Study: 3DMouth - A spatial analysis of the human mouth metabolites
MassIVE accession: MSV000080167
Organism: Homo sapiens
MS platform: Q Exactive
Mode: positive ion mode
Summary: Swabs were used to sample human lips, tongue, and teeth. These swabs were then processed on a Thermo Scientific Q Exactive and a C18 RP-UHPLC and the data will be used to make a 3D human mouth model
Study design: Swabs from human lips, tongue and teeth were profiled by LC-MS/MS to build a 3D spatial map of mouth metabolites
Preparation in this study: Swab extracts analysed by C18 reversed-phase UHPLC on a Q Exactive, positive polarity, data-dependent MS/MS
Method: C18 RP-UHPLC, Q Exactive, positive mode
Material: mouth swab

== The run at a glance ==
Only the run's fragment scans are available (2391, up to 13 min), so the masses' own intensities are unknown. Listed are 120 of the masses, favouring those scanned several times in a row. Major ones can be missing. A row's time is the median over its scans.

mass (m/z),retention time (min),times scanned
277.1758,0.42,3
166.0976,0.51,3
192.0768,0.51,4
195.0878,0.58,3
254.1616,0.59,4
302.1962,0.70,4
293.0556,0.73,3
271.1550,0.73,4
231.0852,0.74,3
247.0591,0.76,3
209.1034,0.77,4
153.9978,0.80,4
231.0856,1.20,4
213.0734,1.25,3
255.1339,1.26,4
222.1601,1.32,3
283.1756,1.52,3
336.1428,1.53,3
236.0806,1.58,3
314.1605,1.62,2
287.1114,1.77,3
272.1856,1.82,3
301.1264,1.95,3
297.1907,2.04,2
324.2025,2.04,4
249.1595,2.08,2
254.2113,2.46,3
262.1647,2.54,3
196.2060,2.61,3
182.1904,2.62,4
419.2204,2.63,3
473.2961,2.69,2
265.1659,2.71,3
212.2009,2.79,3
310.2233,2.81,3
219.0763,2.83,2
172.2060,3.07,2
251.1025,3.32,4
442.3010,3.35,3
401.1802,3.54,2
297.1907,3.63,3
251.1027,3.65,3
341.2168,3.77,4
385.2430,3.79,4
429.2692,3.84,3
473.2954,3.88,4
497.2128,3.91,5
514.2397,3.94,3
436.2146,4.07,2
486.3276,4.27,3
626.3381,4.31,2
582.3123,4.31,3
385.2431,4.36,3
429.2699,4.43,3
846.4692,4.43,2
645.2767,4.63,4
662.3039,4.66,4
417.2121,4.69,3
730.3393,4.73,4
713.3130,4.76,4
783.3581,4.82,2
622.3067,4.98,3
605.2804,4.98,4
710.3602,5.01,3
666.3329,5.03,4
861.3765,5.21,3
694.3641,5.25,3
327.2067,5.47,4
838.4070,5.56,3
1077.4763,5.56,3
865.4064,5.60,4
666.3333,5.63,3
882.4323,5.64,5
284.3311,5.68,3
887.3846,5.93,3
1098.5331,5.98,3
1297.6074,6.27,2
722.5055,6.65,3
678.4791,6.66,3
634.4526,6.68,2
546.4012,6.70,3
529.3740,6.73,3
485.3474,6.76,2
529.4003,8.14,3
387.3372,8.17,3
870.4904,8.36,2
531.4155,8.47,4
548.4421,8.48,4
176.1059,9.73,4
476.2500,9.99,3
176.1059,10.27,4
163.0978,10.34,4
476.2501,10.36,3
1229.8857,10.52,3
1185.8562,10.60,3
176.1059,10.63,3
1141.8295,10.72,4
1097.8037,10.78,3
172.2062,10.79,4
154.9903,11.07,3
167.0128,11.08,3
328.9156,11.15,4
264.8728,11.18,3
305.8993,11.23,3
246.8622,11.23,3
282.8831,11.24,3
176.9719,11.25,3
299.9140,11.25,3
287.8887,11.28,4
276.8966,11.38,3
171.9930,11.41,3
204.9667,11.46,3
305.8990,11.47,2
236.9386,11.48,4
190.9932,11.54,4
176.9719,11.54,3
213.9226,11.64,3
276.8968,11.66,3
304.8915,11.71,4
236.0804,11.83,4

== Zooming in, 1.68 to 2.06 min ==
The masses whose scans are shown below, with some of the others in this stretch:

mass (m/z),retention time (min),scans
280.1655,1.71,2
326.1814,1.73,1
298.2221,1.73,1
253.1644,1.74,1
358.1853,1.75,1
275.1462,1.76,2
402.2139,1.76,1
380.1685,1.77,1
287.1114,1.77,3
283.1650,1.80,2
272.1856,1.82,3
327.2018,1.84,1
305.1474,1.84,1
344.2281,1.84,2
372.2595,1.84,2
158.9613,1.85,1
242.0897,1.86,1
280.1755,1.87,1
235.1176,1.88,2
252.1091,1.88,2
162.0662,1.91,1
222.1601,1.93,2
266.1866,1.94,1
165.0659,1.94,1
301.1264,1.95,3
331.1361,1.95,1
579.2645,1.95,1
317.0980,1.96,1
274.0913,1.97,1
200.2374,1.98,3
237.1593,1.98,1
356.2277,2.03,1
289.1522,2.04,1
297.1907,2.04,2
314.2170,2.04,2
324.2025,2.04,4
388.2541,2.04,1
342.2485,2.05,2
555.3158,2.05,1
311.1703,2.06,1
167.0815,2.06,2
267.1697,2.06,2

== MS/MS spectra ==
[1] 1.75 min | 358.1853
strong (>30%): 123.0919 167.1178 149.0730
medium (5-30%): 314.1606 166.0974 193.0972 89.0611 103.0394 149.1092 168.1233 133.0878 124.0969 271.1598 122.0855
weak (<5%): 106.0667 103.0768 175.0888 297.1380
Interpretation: Ion C18H24N5O3+, likely [M+H]+ of C18H23N5O3; structure open.
Peaks: 103.0394: C4H7O3+; 106.0667: C7H8N+; 123.0919: C7H11N2+; 149.0730: C8H9N2O+; 149.1092: C9H13N2+; 166.0974: C8H12N3O+; 167.1178: C9H15N2O+; 193.0972: C10H13N2O2+; 314.1606: C16H20N5O2+ (loss of C2H4O)

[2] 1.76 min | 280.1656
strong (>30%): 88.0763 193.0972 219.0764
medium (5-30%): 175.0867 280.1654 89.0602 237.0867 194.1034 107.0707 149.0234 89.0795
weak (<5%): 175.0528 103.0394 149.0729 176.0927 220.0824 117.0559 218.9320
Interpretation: Best ion formula, uncertain: C14H22N3O3+.
Peaks: 88.0763: C4H10NO+; 103.0394: C4H7O3+; 107.0707: C4H11O3+; 149.0234: C8H5O3+; 149.0729: C8H9N2O+; 175.0867: C10H11N2O+; 193.0972: C10H13N2O2+ (loss of C4H9NO); 280.1654: C14H22N3O3+ precursor

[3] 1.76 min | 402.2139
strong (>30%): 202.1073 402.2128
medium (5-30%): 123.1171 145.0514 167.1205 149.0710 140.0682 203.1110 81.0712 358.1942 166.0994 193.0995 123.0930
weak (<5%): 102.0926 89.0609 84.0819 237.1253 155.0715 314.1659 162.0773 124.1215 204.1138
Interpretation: Ion C19H32NO8+, likely [M+H]+ of C19H31NO8; structure open. Likely class: Carboxylic acids and derivatives. This scan alone may not settle the call.
Peaks: 81.0712: C6H9+; 123.1171: C9H15+; 145.0514: C6H9O4+; 202.1073: C9H16NO4+; 402.2128: C19H32NO8+ precursor
Candidates for C19H31NO8 [M+H]+, with the chance of each: CC1(C)CC(OC(=O)CCC(=O)O)CC(C)(C)N1CCOC(=O)CCC(=O)O (in silico), p=0.20; not listed, p=0.80

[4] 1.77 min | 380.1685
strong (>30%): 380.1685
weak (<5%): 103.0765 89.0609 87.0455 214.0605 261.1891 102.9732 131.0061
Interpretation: Appears at about the same time as scan 1, and the two masses fit one molecule, C18H23N5O3, as [M+H]+ there and [M+Na]+ here. So this ion is probably C18H23N5NaO3+.
Peaks: 87.0455: C4H7O2+; 103.0765: C5H11O2+; 380.1685: C18H23N5NaO3+ precursor

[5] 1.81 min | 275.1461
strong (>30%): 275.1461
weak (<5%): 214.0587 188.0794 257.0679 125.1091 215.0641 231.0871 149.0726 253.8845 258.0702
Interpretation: The ion is C11H24NaO6+. Another ion of the same compound would help confirm this.

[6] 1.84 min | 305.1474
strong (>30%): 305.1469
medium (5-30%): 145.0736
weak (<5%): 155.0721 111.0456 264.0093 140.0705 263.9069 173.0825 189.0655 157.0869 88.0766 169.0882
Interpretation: Ion C14H22N2NaO4+, likely [M+Na]+ of C14H22N2O4; structure open. Another ion of the same compound would help confirm this.
Peaks: 88.0766: C4H10NO+; 111.0456: C6H7O2+; 145.0736: C7H10N2Na+; 157.0869: C8H13O3+; 169.0882: C9H13O3+; 189.0655: C8H10N2NaO2+; 305.1469: C14H22N2NaO4+ precursor

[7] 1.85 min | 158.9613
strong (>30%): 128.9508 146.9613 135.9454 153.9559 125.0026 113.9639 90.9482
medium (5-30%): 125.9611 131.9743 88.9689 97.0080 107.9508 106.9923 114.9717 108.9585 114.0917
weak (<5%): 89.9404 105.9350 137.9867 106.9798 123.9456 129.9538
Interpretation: Reads as salt cluster ion.

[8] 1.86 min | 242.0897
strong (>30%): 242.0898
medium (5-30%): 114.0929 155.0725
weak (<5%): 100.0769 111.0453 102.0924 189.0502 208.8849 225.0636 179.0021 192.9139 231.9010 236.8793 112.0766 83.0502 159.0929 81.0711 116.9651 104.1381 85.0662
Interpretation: The ion is C11H13N3NaO2+. Another ion of the same compound would help confirm this.
Peaks: 81.0711: C6H9+; 83.0502: C5H7O+; 85.0662: C5H9O+; 100.0769: C5H10NO+; 111.0453: C6H7O2+; 112.0766: C6H10NO+; 159.0929: C10H11N2+ (loss of CH2NNaO2); 225.0636: C11H10N2NaO2+ (loss of NH3); 242.0898: C11H13N3NaO2+ precursor

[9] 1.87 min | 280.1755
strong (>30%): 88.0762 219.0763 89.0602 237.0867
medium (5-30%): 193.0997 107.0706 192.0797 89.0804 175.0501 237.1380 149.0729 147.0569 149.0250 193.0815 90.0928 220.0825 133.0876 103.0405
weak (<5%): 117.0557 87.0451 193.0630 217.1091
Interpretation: Best ion formula, uncertain: C12H26NO6+. This scan alone may not settle the call.

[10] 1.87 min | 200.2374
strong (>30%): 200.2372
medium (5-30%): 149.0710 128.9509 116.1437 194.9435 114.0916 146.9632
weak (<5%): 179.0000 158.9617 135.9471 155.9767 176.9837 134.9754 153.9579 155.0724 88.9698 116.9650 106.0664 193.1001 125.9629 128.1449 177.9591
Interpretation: Best ion formula, uncertain: C13H30N+.

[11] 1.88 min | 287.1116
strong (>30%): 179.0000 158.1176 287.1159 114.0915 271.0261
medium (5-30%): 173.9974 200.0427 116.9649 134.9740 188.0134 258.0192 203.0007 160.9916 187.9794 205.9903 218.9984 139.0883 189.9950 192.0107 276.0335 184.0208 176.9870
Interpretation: Best ion formula, uncertain: C12H16N4NaO3+. Another ion of the same compound would help confirm this.

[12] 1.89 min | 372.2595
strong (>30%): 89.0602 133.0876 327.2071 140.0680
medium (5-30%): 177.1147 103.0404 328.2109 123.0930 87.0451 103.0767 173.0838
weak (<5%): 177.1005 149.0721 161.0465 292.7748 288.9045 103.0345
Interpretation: Ion C16H38NO8+, likely [M+NH4]+ of C16H34O8; structure open. Likely class: Organooxygen compounds. This scan alone may not settle the call.
Peaks: 87.0451: C4H7O2+; 89.0602: C4H9O2+; 103.0404: C4H7O3+; 103.0767: C5H11O2+; 133.0876: C6H13O3+; 161.0465: C6H9O5+; 177.1147: C8H17O4+

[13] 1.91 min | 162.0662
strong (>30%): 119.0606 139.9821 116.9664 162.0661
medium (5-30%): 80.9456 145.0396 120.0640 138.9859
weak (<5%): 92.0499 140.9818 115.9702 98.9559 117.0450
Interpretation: Ion C8H8N3O+, likely [M+H]+ of C8H7N3O; structure open. Much of the strong signal is not assigned to this ion.

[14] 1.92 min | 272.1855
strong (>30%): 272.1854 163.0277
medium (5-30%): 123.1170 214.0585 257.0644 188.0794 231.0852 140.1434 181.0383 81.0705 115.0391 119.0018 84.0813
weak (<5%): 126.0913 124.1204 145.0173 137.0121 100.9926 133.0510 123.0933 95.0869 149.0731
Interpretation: Best ion formula, uncertain: C14H26NO4+. This scan alone may not settle the call.

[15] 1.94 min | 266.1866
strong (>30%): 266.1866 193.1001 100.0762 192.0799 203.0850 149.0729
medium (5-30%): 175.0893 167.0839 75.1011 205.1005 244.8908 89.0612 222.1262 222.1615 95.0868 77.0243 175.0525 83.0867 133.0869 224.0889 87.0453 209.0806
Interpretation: The ion is C14H24N3O2+. This scan alone may not settle the call.
Peaks: 83.0867: C6H11+; 87.0453: C4H7O2+; 95.0868: C7H11+; 100.0762: C5H10NO+; 149.0729: C8H9N2O+; 167.0839: C8H11N2O2+ (loss of C6H13N); 193.1001: C10H13N2O2+ (loss of C4H11N); 222.1262: C11H16N3O2+ (loss of C3H8); 222.1615: C12H20N3O+ (loss of C2H4O); 266.1866: C14H24N3O2+ precursor

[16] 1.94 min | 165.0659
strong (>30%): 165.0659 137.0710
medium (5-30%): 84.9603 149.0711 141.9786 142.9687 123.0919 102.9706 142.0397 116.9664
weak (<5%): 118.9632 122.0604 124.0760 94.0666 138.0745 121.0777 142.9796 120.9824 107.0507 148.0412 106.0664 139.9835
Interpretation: Best ion formula, uncertain: C8H9N2O2+.

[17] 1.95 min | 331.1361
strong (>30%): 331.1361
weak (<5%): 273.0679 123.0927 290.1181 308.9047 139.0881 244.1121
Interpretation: The ion is C13H24NaO8+. Another ion of the same compound would help confirm this.

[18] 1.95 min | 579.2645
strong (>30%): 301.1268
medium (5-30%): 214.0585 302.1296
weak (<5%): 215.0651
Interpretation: Ion C26H36N8NaO6+, likely [2M+Na]+ of C13H18N4O3; structure open. Another ion of the same compound would help confirm this.

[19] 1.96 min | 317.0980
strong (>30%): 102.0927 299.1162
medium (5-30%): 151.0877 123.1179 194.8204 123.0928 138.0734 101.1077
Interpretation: Small ions: 123.1179 C9H15+, 123.0928 C7H11N2+, 101.1077 C5H13N2+.

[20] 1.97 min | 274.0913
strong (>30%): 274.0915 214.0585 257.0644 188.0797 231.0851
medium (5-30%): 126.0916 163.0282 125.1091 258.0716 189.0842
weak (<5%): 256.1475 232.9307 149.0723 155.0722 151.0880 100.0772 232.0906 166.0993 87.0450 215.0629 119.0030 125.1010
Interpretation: Best ion formula, uncertain: C10H13N5NaO3+.
Peaks: 87.0450: C4H7O2+; 100.0772: C5H10NO+; 125.1091: C7H13N2+; 126.0916: C7H12NO+; 149.0723: C8H9N2O+; 151.0880: C8H11N2O+; 166.0993: C8H12N3O+; 214.0585: C9H9N3NaO2+ (loss of CH4N2O); 231.0851: C9H12N4NaO2+ (loss of HNCO); 257.0644: C10H10N4NaO3+ (loss of NH3); 274.0915: C10H13N5NaO3+ precursor

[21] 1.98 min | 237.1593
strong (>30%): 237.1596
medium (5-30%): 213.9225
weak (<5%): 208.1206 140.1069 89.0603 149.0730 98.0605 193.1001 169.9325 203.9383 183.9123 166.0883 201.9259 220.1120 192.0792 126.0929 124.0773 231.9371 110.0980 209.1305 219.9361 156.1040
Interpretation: Neutral losses: C2H4 to 209.1305. Small ions: 156.1040 C8H14NO2+, 110.0980 C7H12N+, 89.0603 C4H9O2+.

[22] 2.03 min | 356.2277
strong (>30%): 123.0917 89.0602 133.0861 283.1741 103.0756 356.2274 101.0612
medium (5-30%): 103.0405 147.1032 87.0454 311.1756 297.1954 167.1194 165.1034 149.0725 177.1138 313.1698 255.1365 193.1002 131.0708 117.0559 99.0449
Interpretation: Small ions: 89.0602 C4H9O2+, 87.0454 C4H7O2+.

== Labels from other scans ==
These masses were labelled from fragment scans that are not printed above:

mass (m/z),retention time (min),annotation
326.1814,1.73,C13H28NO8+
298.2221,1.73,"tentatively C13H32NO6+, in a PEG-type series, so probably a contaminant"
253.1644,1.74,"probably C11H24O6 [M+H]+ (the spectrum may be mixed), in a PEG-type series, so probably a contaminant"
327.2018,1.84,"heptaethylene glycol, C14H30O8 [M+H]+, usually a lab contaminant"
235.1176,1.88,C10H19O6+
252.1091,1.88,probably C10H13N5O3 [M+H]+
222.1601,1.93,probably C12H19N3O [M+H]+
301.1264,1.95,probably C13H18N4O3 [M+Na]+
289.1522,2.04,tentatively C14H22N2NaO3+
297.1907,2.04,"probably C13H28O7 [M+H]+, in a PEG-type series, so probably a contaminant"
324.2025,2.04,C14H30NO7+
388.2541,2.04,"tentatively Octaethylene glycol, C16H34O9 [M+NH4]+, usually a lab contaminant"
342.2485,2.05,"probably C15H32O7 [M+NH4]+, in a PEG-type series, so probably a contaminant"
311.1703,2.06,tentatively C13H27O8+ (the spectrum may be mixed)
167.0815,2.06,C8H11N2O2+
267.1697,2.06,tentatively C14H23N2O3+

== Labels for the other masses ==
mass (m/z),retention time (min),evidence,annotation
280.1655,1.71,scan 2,tentatively C14H22N3O3+
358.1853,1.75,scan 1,probably C18H23N5O3 [M+H]+
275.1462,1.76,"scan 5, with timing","probably [M+Na]+ of the molecule that gives 253.1644 (C11H24O6), in a PEG-type series, so probably a contaminant"
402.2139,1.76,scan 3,probably C19H31NO8 [M+H]+
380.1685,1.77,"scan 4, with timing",probably [M+Na]+ of the molecule that gives 358.1853 (C18H23N5O3)
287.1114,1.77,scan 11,tentatively C12H16N4NaO3+
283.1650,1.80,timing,probably [M+H]+ of the molecule that gives 305.1474 (C14H22N2O4)
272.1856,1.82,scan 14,tentatively C14H26NO4+
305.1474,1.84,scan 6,probably C14H22N2O4 [M+Na]+
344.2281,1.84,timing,"probably [M+NH4]+ of the molecule that gives 327.2018 (heptaethylene glycol), usually a lab contaminant"
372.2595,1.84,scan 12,probably C16H34O8 [M+NH4]+
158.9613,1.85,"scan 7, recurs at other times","probably a salt cluster ion (perhaps background, or a peak's tail)"
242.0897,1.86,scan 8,probably C11H13N3NaO2+
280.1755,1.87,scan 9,tentatively C12H26NO6+
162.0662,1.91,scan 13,probably C8H7N3O [M+H]+ (the spectrum may be mixed)
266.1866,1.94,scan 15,probably C14H24N3O2+
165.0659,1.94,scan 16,tentatively C8H9N2O2+
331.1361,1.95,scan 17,probably C13H24NaO8+
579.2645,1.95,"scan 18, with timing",probably [2M+Na]+ of the molecule that gives 301.1264 (C13H18N4O3)
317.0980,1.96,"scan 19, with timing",probably [M+K]+ of the molecule that gives 301.1264 (C13H18N4O3)
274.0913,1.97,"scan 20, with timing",probably [M+Na]+ of the molecule that gives 252.1091 (C10H13N5O3)
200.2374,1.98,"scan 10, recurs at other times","tentatively C13H30N+ (perhaps background, or a peak's tail)"
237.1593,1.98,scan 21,no label
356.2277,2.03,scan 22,no label
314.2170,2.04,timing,"probably [M+NH4]+ of the molecule that gives 297.1907 (C13H28O7), in a PEG-type series, so probably a contaminant"
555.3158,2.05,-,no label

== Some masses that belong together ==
- At 1.74 min, 2 masses probably come from one molecule, C11H24O6, in a PEG-type series, so probably a contaminant: 253.1644 [M+H]+ and 275.1462 [M+Na]+.
- At 1.75 min, 2 masses probably come from one molecule, C18H23N5O3: 358.1853 [M+H]+ and 380.1685 [M+Na]+.
- At 1.84 min, 2 masses probably come from one molecule, heptaethylene glycol (C14H30O8), usually a lab contaminant: 327.2018 [M+H]+ and 344.2281 [M+NH4]+.
- At 1.84 min, 2 masses probably come from one molecule, C14H22N2O4: 305.1474 [M+Na]+ and 283.1650 [M+H]+.
- At 1.88 min, 2 masses probably come from one molecule, C10H13N5O3: 252.1091 [M+H]+ and 274.0913 [M+Na]+.
- At 1.95 min, 3 masses probably come from one molecule, C13H18N4O3: 301.1264 [M+Na]+, 317.0980 [M+K]+ and 579.2645 [2M+Na]+.
- At 2.04 min, 2 masses probably come from one molecule, C13H28O7, in a PEG-type series, so probably a contaminant: 297.1907 [M+H]+ and 314.2170 [M+NH4]+.